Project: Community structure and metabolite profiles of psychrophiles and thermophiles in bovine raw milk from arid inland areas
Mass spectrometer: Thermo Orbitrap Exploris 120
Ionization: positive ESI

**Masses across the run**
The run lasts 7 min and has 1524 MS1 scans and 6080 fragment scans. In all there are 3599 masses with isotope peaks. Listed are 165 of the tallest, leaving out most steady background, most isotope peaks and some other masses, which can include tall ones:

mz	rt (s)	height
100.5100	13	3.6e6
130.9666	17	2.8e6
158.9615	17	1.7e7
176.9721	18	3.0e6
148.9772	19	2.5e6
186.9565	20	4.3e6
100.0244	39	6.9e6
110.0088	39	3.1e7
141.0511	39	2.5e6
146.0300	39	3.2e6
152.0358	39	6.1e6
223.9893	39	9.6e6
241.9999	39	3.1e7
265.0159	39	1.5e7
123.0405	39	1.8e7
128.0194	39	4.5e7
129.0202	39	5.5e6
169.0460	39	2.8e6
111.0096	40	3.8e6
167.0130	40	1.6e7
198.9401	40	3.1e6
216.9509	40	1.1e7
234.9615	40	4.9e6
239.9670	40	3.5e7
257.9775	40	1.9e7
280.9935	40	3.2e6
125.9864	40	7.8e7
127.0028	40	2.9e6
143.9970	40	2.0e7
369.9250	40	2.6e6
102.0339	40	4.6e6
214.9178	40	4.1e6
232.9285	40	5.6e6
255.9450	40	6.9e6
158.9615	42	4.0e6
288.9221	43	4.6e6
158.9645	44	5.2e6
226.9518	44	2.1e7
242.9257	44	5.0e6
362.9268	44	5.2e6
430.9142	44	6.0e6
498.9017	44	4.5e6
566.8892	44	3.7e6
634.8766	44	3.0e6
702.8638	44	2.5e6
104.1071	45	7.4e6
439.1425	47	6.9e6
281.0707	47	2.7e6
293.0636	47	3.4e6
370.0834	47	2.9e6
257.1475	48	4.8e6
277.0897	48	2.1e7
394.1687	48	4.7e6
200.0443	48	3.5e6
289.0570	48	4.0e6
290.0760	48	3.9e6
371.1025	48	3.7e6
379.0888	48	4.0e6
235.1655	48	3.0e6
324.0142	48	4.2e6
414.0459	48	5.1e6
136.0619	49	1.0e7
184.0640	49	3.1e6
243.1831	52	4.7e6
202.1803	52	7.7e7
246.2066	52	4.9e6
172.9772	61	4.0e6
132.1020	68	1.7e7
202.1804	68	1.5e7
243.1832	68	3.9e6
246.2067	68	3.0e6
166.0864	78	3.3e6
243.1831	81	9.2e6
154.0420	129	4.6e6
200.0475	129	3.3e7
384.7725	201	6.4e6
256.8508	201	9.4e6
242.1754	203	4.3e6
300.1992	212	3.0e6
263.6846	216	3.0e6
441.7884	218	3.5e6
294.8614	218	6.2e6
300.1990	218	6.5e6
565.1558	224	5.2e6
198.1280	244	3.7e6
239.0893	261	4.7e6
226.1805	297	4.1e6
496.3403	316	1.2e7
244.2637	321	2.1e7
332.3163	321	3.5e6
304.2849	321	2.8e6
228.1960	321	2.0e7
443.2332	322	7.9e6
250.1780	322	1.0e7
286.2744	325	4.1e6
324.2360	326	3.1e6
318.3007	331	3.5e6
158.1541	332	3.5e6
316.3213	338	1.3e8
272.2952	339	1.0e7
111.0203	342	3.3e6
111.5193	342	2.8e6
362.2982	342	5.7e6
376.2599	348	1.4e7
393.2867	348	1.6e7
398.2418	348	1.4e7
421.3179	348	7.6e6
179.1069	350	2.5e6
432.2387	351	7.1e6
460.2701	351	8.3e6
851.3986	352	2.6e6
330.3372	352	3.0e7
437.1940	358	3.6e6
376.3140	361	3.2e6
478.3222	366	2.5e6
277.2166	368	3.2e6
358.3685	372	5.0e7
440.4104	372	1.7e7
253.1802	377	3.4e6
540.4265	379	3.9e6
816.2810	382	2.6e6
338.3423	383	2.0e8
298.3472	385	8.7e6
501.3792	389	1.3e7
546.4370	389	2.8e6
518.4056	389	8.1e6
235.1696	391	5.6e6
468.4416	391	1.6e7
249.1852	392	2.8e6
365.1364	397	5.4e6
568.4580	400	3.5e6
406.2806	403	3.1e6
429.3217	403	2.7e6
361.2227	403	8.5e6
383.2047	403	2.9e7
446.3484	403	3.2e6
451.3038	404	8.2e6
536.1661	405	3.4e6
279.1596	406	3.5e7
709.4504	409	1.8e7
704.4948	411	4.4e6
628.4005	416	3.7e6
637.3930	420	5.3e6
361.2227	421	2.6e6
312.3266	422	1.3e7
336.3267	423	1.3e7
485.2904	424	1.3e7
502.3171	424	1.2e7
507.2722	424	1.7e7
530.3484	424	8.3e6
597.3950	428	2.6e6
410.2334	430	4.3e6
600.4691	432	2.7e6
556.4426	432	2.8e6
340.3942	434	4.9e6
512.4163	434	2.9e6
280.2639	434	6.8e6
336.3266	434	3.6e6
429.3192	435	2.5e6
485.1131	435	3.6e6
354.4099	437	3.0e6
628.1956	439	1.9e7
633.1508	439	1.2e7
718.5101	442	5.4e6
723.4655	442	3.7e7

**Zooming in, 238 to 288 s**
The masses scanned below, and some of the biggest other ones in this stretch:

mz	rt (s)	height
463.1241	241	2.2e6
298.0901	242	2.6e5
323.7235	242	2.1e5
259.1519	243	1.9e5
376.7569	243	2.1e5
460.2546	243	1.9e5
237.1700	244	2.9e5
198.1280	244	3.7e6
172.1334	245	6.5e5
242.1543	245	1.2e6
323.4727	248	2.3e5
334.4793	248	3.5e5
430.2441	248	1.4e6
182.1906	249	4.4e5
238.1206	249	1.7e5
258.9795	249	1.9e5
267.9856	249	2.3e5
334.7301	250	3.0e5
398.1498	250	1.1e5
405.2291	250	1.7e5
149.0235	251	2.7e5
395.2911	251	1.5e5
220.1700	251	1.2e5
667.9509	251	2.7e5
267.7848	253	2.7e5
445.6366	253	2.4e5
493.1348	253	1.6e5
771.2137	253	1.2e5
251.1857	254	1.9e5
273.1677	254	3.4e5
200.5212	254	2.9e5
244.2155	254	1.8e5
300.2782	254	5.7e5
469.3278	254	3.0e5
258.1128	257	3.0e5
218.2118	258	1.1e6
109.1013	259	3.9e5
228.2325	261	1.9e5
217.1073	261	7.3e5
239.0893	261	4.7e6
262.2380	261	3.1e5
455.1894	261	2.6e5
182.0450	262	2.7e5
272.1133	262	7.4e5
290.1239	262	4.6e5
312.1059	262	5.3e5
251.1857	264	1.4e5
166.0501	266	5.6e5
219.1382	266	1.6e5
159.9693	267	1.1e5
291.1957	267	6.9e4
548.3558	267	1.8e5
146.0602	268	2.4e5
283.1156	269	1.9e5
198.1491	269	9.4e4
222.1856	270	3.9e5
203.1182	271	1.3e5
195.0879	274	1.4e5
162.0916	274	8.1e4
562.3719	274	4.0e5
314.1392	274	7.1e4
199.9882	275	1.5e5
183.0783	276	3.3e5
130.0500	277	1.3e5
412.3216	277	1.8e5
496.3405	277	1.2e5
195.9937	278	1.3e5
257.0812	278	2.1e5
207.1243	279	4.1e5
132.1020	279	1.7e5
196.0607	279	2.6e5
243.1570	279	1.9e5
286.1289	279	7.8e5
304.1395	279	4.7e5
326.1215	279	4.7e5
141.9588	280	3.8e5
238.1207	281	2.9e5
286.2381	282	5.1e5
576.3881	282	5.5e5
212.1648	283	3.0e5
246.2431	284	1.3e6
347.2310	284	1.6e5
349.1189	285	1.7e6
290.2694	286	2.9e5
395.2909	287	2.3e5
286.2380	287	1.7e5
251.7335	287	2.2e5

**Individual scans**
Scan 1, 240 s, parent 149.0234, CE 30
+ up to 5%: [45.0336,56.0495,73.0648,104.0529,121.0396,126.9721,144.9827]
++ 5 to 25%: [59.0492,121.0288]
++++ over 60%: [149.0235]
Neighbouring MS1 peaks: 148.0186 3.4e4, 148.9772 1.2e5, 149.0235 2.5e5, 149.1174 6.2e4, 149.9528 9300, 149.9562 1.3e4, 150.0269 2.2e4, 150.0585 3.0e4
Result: The ion is C8H5O3+. May be an in-source fragment.

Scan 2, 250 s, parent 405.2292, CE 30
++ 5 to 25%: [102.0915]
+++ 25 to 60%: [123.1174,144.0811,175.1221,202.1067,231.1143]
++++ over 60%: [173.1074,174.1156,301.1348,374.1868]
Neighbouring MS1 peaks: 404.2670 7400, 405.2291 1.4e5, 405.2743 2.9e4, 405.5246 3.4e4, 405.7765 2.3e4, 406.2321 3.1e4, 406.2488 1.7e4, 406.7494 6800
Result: Mass differences fit CH5N to 374.1868. Formula candidates: C24H29N4O2+ 0.75. Top candidate: [M+H]+ of C24H28N4O2. Under C24H29N4O2+: assigned ions: 374.1868 C23H24N3O2+, 301.1348 C20H17N2O+, 173.1074 C11H13N2+, 144.0811 C10H10N+, 123.1174 C9H15+, 102.0915 C5H12NO+. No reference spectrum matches.

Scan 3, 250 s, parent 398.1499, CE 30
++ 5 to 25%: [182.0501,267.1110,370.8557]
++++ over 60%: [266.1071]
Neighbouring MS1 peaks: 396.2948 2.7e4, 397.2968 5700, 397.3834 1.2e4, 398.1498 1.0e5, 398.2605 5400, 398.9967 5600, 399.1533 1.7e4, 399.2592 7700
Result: [M+H]+ of C16H23N5O5S; best candidate, uncertain: 2-Methylthioribosyl-trans-zeatin, CSc1nc(NCC=C(C)CO)c2ncn(C3OC(CO)C(O)C3O)c2n1. Confidence 0.69.
Assigned peaks:
- 182.0501 C6H8N5S+
- 266.1071 C11H16N5OS+
Structure candidates for C16H23N5O5S [M+H]+, most likely first:
- 2-Methylthioribosyl-trans-zeatin, CSc1nc(NCC=C(C)CO)c2ncn(C3OC(CO)C(O)C3O)c2n1: 0.69
- something else: 0.31

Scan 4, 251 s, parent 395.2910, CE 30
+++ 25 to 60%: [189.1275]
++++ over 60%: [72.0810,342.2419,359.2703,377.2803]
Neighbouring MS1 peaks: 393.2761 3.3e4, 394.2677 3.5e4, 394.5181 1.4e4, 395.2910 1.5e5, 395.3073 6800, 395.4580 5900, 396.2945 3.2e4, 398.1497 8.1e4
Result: The ion is C22H39N2O4+. Confidence 0.98.
Assigned peaks:
- 72.0810 C4H10N+
- 189.1275 C13H17O+
- 359.2703 C22H35N2O2+
- 377.2803 C22H37N2O3+

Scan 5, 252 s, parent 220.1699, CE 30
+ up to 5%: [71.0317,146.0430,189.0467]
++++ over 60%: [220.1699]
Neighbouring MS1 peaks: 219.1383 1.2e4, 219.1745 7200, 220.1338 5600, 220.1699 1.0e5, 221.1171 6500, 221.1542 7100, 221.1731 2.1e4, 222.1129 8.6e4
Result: Best ion formula, uncertain: C14H22NO+.

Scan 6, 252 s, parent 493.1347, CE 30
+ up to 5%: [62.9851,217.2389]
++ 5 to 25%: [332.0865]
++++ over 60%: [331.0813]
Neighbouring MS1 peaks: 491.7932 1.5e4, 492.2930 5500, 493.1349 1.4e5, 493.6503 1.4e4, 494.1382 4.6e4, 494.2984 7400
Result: The ion is C23H25O12+. Confidence 1.00.
Assigned peaks:
- 331.0813 C17H15O7+

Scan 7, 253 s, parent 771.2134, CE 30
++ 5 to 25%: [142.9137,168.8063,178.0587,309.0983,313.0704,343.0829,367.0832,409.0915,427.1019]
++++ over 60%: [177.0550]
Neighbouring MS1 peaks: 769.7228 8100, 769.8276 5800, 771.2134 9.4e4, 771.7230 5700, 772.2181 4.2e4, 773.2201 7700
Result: Best ion formula, uncertain: C37H39O18+. Confidence 0.80.
Assigned peaks:
- 177.0550 C10H9O3+
- 313.0704 C17H13O6+
- 409.0915 C22H17O8+
- 427.1019 C22H19O9+

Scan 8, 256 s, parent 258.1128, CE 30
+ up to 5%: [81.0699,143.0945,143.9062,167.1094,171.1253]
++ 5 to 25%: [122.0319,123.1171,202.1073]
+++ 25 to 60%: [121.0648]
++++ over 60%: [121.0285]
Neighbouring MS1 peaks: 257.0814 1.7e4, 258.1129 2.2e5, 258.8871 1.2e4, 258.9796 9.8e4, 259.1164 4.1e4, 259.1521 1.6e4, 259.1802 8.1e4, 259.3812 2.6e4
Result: The ion is C15H16NO3+. Confidence 1.00.
Assigned peaks:
- 121.0285 C7H5O2+
- 121.0648 C8H9O+

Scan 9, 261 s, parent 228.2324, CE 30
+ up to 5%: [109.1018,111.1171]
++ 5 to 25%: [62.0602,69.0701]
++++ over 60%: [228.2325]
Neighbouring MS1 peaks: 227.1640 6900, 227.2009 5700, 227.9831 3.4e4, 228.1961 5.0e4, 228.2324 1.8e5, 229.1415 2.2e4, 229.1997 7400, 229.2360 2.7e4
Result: The ion is C14H30NO+. Confidence 0.98.
Assigned peaks:
- 62.0602 C2H8NO+
- 69.0701 C5H9+
- 109.1018 C8H13+
- 111.1171 C8H15+
- 228.2325 precursor

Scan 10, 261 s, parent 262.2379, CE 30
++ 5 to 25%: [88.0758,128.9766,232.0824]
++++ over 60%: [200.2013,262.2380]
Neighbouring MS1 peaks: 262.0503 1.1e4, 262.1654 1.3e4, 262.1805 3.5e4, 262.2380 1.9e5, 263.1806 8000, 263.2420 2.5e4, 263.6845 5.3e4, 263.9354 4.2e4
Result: The ion is C14H32NO3+. Confidence 0.94.
Assigned peaks:
- 88.0758 C4H10NO+
- 200.2013 C12H26NO+
- 262.2380 precursor

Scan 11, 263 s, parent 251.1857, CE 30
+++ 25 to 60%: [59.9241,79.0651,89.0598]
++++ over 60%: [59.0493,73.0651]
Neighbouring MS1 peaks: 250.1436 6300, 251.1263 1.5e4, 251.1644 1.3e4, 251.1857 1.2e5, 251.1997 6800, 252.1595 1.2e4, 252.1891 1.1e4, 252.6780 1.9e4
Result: The ion is C12H27O5+. Confidence 0.95.
Assigned peaks:
- 59.0493 C3H7O+
- 73.0651 C4H9O+
- 89.0598 C4H9O2+
Structure candidates for C12H26O5 [M+H]+, most likely first:
- 3,6,9,12,15-Pentaoxaheptadecane, CCOCCOCCOCCOCCOCC: 0.26
- Tetrapropylene glycol, CC(O)COC(C)COC(C)COC(C)CO: 0.08
- CC(O)COC(C)COCC(C)OCC(C)O: 0.05
- something else: 0.61

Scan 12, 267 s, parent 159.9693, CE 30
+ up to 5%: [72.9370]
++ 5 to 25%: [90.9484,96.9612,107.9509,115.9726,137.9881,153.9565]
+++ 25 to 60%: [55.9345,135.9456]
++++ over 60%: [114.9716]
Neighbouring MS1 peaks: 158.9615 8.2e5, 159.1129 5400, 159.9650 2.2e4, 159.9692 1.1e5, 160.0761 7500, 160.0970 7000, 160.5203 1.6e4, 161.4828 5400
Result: Reads as inorganic or metal-containing ion. Confidence 0.80.

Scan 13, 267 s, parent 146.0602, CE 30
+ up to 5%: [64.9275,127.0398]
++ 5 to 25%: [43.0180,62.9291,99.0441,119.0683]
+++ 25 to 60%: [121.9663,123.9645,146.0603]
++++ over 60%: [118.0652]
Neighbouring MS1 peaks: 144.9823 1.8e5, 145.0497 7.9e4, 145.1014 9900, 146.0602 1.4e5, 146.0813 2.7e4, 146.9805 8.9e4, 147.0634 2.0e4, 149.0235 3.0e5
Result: The ion is C9H8NO+.

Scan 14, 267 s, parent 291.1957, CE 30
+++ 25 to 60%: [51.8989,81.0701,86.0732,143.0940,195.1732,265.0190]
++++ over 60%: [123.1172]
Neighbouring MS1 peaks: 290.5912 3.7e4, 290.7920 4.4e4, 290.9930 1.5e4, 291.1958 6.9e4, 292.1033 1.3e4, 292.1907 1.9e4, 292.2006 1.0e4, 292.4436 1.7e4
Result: Best ion formula, uncertain: C18H27O3+. Confidence 0.51. The spectrum may be mixed.
Assigned peaks:
- 81.0701 C6H9+
- 123.1172 C9H15+
Structure candidates for C18H26O3 [M+H]+, most likely first:
- 2-(4-methoxycyclohexyl)-1-(4-methoxyphenyl)butan-1-one, CCC(C(=O)c1ccc(OC)cc1)C1CCC(OC)CC1: 0.20
- something else: 0.80

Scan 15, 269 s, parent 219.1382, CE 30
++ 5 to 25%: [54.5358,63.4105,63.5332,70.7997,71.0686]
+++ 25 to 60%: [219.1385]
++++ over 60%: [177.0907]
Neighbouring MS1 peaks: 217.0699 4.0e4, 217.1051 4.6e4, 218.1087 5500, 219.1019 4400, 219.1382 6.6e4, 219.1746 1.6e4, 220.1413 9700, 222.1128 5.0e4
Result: The ion is C14H19O2+. A better scan would help confirm this. Confidence 0.97.
Assigned peaks:
- 177.0907 C11H13O2+
- 219.1385 precursor

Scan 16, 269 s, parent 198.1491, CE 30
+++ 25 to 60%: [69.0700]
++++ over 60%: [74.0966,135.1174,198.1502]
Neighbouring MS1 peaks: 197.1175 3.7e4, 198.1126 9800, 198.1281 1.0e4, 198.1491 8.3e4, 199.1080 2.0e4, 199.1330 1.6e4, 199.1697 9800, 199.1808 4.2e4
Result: The ion is C11H20NO2+. Confidence 0.98.
Assigned peaks:
- 69.0700 C5H9+
- 74.0966 C4H12N+
- 135.1174 C10H15+
- 198.1502 precursor

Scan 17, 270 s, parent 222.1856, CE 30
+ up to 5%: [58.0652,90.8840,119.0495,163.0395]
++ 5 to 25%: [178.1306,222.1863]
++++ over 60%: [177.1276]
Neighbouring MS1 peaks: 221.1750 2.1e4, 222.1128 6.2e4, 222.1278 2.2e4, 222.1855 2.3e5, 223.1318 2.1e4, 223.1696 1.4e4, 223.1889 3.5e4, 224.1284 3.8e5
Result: The ion is C14H24NO+. Confidence 1.00.
Assigned peaks:
- 58.0652 C3H8N+
- 177.1276 C12H17O+
- 222.1863 precursor

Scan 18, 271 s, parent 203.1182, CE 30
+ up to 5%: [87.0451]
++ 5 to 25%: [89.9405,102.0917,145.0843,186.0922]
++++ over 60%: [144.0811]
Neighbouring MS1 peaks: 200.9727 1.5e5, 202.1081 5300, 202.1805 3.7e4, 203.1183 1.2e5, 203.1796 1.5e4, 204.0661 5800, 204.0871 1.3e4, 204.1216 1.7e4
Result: Likely formula C12H14N2O ([M+H]+, ion C12H15N2O+). Confidence 0.96.
Assigned peaks:
- 144.0811 C10H10N+
- 186.0922 C12H12NO+
Structure candidates for C12H14N2O [M+H]+, most likely first:
- N-Acetyltryptamine, CC(=O)NCCc1c[nH]c2ccccc12: 0.19
- something else: 0.81

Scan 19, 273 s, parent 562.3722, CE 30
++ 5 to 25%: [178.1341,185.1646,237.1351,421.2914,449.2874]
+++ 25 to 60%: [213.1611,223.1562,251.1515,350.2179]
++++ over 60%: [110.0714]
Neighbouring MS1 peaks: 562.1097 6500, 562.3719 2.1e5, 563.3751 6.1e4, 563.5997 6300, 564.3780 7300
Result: Likely formula C28H47N7O5 ([M+H]+, ion C28H48N7O5+). Confidence 0.91. Class: Carboxylic acids and derivatives.
Assigned peaks:
- 110.0714 C5H8N3+
- 178.1341 C10H16N3+
- 185.1646 C10H21N2O+
- 223.1562 C11H19N4O+
- 237.1351 C11H17N4O2+
- 449.2874 C22H37N6O4+

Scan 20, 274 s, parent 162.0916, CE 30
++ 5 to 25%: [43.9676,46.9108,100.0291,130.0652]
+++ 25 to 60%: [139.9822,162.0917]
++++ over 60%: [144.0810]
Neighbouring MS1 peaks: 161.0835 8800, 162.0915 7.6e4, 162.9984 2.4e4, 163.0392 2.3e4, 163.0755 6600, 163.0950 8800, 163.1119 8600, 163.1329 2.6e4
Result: Likely formula C10H11NO ([M+H]+, ion C10H12NO+). Confidence 0.97.
Assigned peaks:
- 130.0652 C9H8N+
- 144.0810 C10H10N+
- 162.0917 precursor
Structure candidates for C10H11NO [M+H]+, most likely first:
- Indole-3-ethanol, OCCc1c[nH]c2ccccc12: 0.35
- something else: 0.65

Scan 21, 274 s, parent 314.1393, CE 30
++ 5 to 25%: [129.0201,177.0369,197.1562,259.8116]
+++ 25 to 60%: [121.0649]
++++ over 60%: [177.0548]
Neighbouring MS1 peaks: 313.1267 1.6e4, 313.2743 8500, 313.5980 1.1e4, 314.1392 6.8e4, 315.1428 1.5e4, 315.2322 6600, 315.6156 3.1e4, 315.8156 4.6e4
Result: [M+H]+ of C18H19NO4; best candidate, uncertain: feruloyltyramine, COc1cc(C=CC(=O)NCCc2ccc(O)cc2)ccc1O. Confidence 0.53.
Assigned peaks:
- 121.0649 C8H9O+
- 177.0548 C10H9O3+
Structure candidates for C18H19NO4 [M+H]+, most likely first:
- feruloyltyramine, COc1cc(C=CC(=O)NCCc2ccc(O)cc2)ccc1O: 0.53
- COc1ccc(C=CC(=O)NCCc2ccc(O)cc2)cc1O: 0.06
- COc1cc(C=CC(=O)NCCc2cccc(O)c2)ccc1O: 0.05
- something else: 0.36

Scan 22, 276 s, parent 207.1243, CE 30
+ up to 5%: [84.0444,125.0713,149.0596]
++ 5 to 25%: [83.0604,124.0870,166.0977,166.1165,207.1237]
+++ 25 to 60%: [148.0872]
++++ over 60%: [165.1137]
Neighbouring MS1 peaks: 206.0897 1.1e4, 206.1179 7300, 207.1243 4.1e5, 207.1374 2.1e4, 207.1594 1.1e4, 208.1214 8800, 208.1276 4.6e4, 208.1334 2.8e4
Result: Likely formula C10H14N4O ([M+H]+, ion C10H15N4O+). Confidence 0.80.
Assigned peaks:
- 83.0604 C4H7N2+
- 124.0870 C6H10N3+
- 148.0872 C8H10N3+
- 165.1137 C8H13N4+
- 166.0977 C8H12N3O+
- 207.1237 precursor

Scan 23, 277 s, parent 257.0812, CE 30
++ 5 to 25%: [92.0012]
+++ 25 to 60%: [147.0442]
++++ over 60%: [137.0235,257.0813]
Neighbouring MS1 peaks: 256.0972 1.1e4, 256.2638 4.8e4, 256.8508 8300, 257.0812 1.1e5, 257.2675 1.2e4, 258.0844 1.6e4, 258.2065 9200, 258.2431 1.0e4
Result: Tentatively isoliquiritigenin, O=C(C=Cc1ccc(O)cc1)c1ccc(O)cc1O or a related isomer (C15H12O4, [M+H]+). Confidence 0.52.
Assigned peaks:
- 137.0235 C7H5O3+
- 147.0442 C9H7O2+
- 257.0813 precursor
Structure candidates for C15H12O4 [M+H]+, most likely first:
- isoliquiritigenin, O=C(C=Cc1ccc(O)cc1)c1ccc(O)cc1O: 0.36
- Liquiritigenin, O=C1CC(c2ccc(O)cc2)Oc2cc(O)ccc21: 0.07
- something else: 0.57

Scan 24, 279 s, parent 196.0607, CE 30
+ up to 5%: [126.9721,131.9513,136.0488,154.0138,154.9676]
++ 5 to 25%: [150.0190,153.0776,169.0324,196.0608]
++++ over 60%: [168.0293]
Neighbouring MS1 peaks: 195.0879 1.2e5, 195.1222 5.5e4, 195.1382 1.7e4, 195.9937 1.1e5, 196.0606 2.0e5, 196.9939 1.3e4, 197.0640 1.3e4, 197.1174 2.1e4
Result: Likely formula C9H9NO4 ([M+H]+, ion C9H10NO4+). Confidence 0.90.
Assigned peaks:
- 150.0190 C7H4NO3+
- 168.0293 C7H6NO4+
- 196.0608 precursor
Structure candidates for C9H9NO4 [M+H]+, most likely first:
- ethyl 3-nitrobenzoate, CCOC(=O)c1cccc([N+](=O)[O-])c1: 0.08
- ethyl 4-nitrobenzoate, CCOC(=O)c1ccc([N+](=O)[O-])cc1: 0.05
- something else: 0.87

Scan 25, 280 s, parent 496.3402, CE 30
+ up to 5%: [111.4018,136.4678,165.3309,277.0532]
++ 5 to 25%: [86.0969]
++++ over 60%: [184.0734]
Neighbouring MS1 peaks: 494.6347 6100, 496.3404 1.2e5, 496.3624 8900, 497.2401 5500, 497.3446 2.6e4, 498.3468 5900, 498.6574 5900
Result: The ion is C24H51NO7P+. Confidence 1.00.
Assigned peaks:
- 86.0969 C5H12N+
- 184.0734 C5H15NO4P+

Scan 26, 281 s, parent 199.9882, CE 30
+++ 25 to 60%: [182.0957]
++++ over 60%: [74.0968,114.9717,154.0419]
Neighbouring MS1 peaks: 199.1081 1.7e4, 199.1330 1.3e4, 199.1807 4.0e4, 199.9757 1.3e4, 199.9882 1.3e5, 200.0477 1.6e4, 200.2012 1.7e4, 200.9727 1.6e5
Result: Reads as iron adduct ion (FeC5H8N2O3+). A better scan would help confirm this. Confidence 0.93.

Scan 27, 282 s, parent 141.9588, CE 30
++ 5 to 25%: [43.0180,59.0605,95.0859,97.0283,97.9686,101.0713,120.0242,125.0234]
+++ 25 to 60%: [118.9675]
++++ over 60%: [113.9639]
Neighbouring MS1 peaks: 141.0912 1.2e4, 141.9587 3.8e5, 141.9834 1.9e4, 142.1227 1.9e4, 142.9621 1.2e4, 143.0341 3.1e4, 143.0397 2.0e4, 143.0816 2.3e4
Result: Reads as inorganic or metal-containing ion. A better scan would help confirm this. Confidence 0.78.

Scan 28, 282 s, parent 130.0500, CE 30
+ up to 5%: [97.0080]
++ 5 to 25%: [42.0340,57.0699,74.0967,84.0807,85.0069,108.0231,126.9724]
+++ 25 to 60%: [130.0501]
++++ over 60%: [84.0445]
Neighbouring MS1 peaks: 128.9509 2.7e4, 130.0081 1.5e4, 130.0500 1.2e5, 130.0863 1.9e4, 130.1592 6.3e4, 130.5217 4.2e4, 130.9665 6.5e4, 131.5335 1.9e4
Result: Likely Pyroglutamic acid, O=C1CCC(C(=O)O)N1 (C5H7NO3, [M+H]+). Confidence 0.72. The spectrum may be mixed.
Assigned peaks:
- 42.0340 C2H4N+
- 84.0445 C4H6NO+
- 130.0501 precursor
Structure candidates for C5H7NO3 [M+H]+, most likely first:
- Pyroglutamic acid, O=C1CCC(C(=O)O)N1: 0.72
- something else: 0.28

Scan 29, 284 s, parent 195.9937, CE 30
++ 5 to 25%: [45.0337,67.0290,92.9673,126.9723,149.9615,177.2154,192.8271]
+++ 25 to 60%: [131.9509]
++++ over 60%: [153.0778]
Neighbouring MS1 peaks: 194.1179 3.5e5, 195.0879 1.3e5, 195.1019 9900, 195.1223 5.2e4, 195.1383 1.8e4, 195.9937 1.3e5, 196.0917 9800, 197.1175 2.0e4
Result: Formula: undetermined. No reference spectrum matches.

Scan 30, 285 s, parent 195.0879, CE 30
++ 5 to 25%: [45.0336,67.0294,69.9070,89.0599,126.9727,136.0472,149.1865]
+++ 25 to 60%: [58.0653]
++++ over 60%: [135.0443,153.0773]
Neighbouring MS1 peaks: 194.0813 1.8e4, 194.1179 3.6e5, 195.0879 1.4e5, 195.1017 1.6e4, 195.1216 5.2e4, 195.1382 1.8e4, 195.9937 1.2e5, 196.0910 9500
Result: The ion is C8H11N4O2+. Confidence 0.93.
Assigned peaks:
- 45.0336 C2H5O+
- 58.0653 C3H8N+
- 67.0294 C3H3N2+
- 153.0773 C6H9N4O+

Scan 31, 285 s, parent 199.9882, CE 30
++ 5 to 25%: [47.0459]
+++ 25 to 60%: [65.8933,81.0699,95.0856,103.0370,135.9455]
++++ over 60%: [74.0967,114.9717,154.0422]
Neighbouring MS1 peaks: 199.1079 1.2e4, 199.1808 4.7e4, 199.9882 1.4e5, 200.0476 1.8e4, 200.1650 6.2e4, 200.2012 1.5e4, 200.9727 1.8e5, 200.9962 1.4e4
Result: Reads as metal adduct ion. Confidence 0.54.

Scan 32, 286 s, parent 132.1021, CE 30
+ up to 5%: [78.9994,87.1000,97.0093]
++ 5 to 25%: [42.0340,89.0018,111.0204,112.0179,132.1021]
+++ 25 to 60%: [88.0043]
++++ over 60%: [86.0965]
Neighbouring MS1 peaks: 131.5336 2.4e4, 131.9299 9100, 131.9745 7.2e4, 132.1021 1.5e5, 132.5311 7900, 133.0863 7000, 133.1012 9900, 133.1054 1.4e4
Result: Likely formula C6H13NO2 ([M+H]+, ion C6H14NO2+). Confidence 0.97.
Assigned peaks:
- 42.0340 C2H4N+
- 86.0965 C5H12N+
- 132.1021 precursor
Structure candidates for C6H13NO2 [M+H]+, most likely first:
- Leucine, CC(C)CC(N)C(=O)O: 0.13
- Isoleucine, CCC(C)C(N)C(=O)O: 0.06
- Norleucine, CCCCC(N)C(=O)O: 0.04
- something else: 0.77

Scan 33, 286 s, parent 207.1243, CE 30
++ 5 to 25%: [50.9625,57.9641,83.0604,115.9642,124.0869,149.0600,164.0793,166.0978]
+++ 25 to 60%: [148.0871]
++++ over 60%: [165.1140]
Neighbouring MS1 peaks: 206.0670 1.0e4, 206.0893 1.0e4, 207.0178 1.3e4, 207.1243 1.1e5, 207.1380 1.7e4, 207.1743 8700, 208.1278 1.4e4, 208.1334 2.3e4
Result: The ion is C10H15N4O+. Confidence 0.95.
Assigned peaks:
- 83.0604 C4H7N2+
- 124.0869 C6H10N3+
- 148.0871 C8H10N3+
- 165.1140 C8H13N4+
- 166.0978 C8H12N3O+

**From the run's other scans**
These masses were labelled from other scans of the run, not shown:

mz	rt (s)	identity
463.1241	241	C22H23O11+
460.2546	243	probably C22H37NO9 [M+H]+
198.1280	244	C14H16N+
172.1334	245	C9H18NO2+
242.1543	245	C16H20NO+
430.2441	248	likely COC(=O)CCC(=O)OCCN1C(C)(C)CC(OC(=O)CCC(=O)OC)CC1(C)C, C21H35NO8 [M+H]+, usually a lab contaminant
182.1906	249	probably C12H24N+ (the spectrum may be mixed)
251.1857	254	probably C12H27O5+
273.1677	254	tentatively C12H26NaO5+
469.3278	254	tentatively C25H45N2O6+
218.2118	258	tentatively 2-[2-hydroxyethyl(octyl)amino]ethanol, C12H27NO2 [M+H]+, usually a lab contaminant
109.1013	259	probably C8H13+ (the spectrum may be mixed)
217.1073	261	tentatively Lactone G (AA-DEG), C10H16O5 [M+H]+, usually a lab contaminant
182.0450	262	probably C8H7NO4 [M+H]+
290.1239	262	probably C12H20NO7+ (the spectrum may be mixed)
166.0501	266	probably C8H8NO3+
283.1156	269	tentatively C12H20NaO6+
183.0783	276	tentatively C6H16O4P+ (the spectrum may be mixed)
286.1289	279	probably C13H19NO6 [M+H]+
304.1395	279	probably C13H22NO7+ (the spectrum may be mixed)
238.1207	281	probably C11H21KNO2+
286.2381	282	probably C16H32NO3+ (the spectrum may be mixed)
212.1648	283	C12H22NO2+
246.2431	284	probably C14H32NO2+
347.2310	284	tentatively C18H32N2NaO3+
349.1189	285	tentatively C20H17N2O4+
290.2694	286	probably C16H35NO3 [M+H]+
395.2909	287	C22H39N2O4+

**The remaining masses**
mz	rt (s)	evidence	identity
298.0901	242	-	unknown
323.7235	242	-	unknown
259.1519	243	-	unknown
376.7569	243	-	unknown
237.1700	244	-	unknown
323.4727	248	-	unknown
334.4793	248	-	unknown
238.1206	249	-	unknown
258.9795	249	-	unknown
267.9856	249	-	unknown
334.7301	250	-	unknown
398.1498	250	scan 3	tentatively 2-Methylthioribosyl-trans-zeatin, C16H23N5O5S [M+H]+
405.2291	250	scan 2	unknown
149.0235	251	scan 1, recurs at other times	probably C8H5O3+ (perhaps background, or a peak's tail)
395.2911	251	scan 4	C22H39N2O4+
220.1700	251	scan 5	tentatively C14H22NO+
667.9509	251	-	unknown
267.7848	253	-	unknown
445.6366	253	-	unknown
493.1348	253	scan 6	C23H25O12+
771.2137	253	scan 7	tentatively C37H39O18+
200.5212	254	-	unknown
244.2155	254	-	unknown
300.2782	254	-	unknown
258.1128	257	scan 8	C15H16NO3+
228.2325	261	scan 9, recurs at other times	C14H30NO+ (perhaps background, or a peak's tail)
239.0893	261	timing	probably [M+Na]+ of the molecule that gives 217.1073 (tentatively Lactone G (AA-DEG)), usually a lab contaminant
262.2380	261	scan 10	C14H32NO3+
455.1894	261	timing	probably [2M+Na]+ of the molecule that gives 217.1073 (tentatively Lactone G (AA-DEG)), usually a lab contaminant
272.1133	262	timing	probably [M+H-H2O]+ of the molecule that gives 290.1239 (C12H19NO7)
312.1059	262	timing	probably [M+Na]+ of the molecule that gives 290.1239 (C12H19NO7)
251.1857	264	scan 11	C12H27O5+
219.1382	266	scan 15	probably C14H19O2+
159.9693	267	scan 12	probably an inorganic or metal-containing ion
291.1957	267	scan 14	tentatively C18H27O3+ (the spectrum may be mixed)
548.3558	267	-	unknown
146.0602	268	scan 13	probably C9H8NO+
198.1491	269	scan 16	C11H20NO2+
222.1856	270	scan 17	C14H24NO+
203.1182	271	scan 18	probably C12H14N2O [M+H]+
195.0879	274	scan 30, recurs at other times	C8H11N4O2+ (perhaps background, or a peak's tail)
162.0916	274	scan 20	probably C10H11NO [M+H]+
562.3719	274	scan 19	probably C28H47N7O5 [M+H]+
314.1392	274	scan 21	tentatively feruloyltyramine, C18H19NO4 [M+H]+
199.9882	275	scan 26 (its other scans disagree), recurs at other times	probably an iron adduct ion (perhaps background, or a peak's tail)
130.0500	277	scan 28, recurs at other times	likely Pyroglutamic acid, C5H7NO3 [M+H]+ (the spectrum may be mixed) (perhaps background, or a peak's tail)
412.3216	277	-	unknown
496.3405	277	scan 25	C24H51NO7P+
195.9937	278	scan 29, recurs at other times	unknown (perhaps background, or a peak's tail)
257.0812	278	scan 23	tentatively isoliquiritigenin or an isomer, C15H12O4 [M+H]+
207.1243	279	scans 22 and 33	probably C10H14N4O [M+H]+
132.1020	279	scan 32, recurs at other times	probably C6H13NO2 [M+H]+ (perhaps background, or a peak's tail)
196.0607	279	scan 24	probably C9H9NO4 [M+H]+
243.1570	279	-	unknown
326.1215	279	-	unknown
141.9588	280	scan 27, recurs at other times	probably an inorganic or metal-containing ion (perhaps background, or a peak's tail)
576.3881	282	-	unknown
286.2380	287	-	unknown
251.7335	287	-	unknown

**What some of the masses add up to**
- At 261 s, 3 masses probably come from one molecule, tentatively Lactone G (AA-DEG) (C10H16O5), usually a lab contaminant: 217.1073 [M+H]+, 239.0893 [M+Na]+ and 455.1894 [2M+Na]+.
- At 262 s, 3 masses probably come from one molecule, C12H19NO7: 290.1239 [M+H]+, 312.1059 [M+Na]+ and 272.1133 [M+H-H2O]+.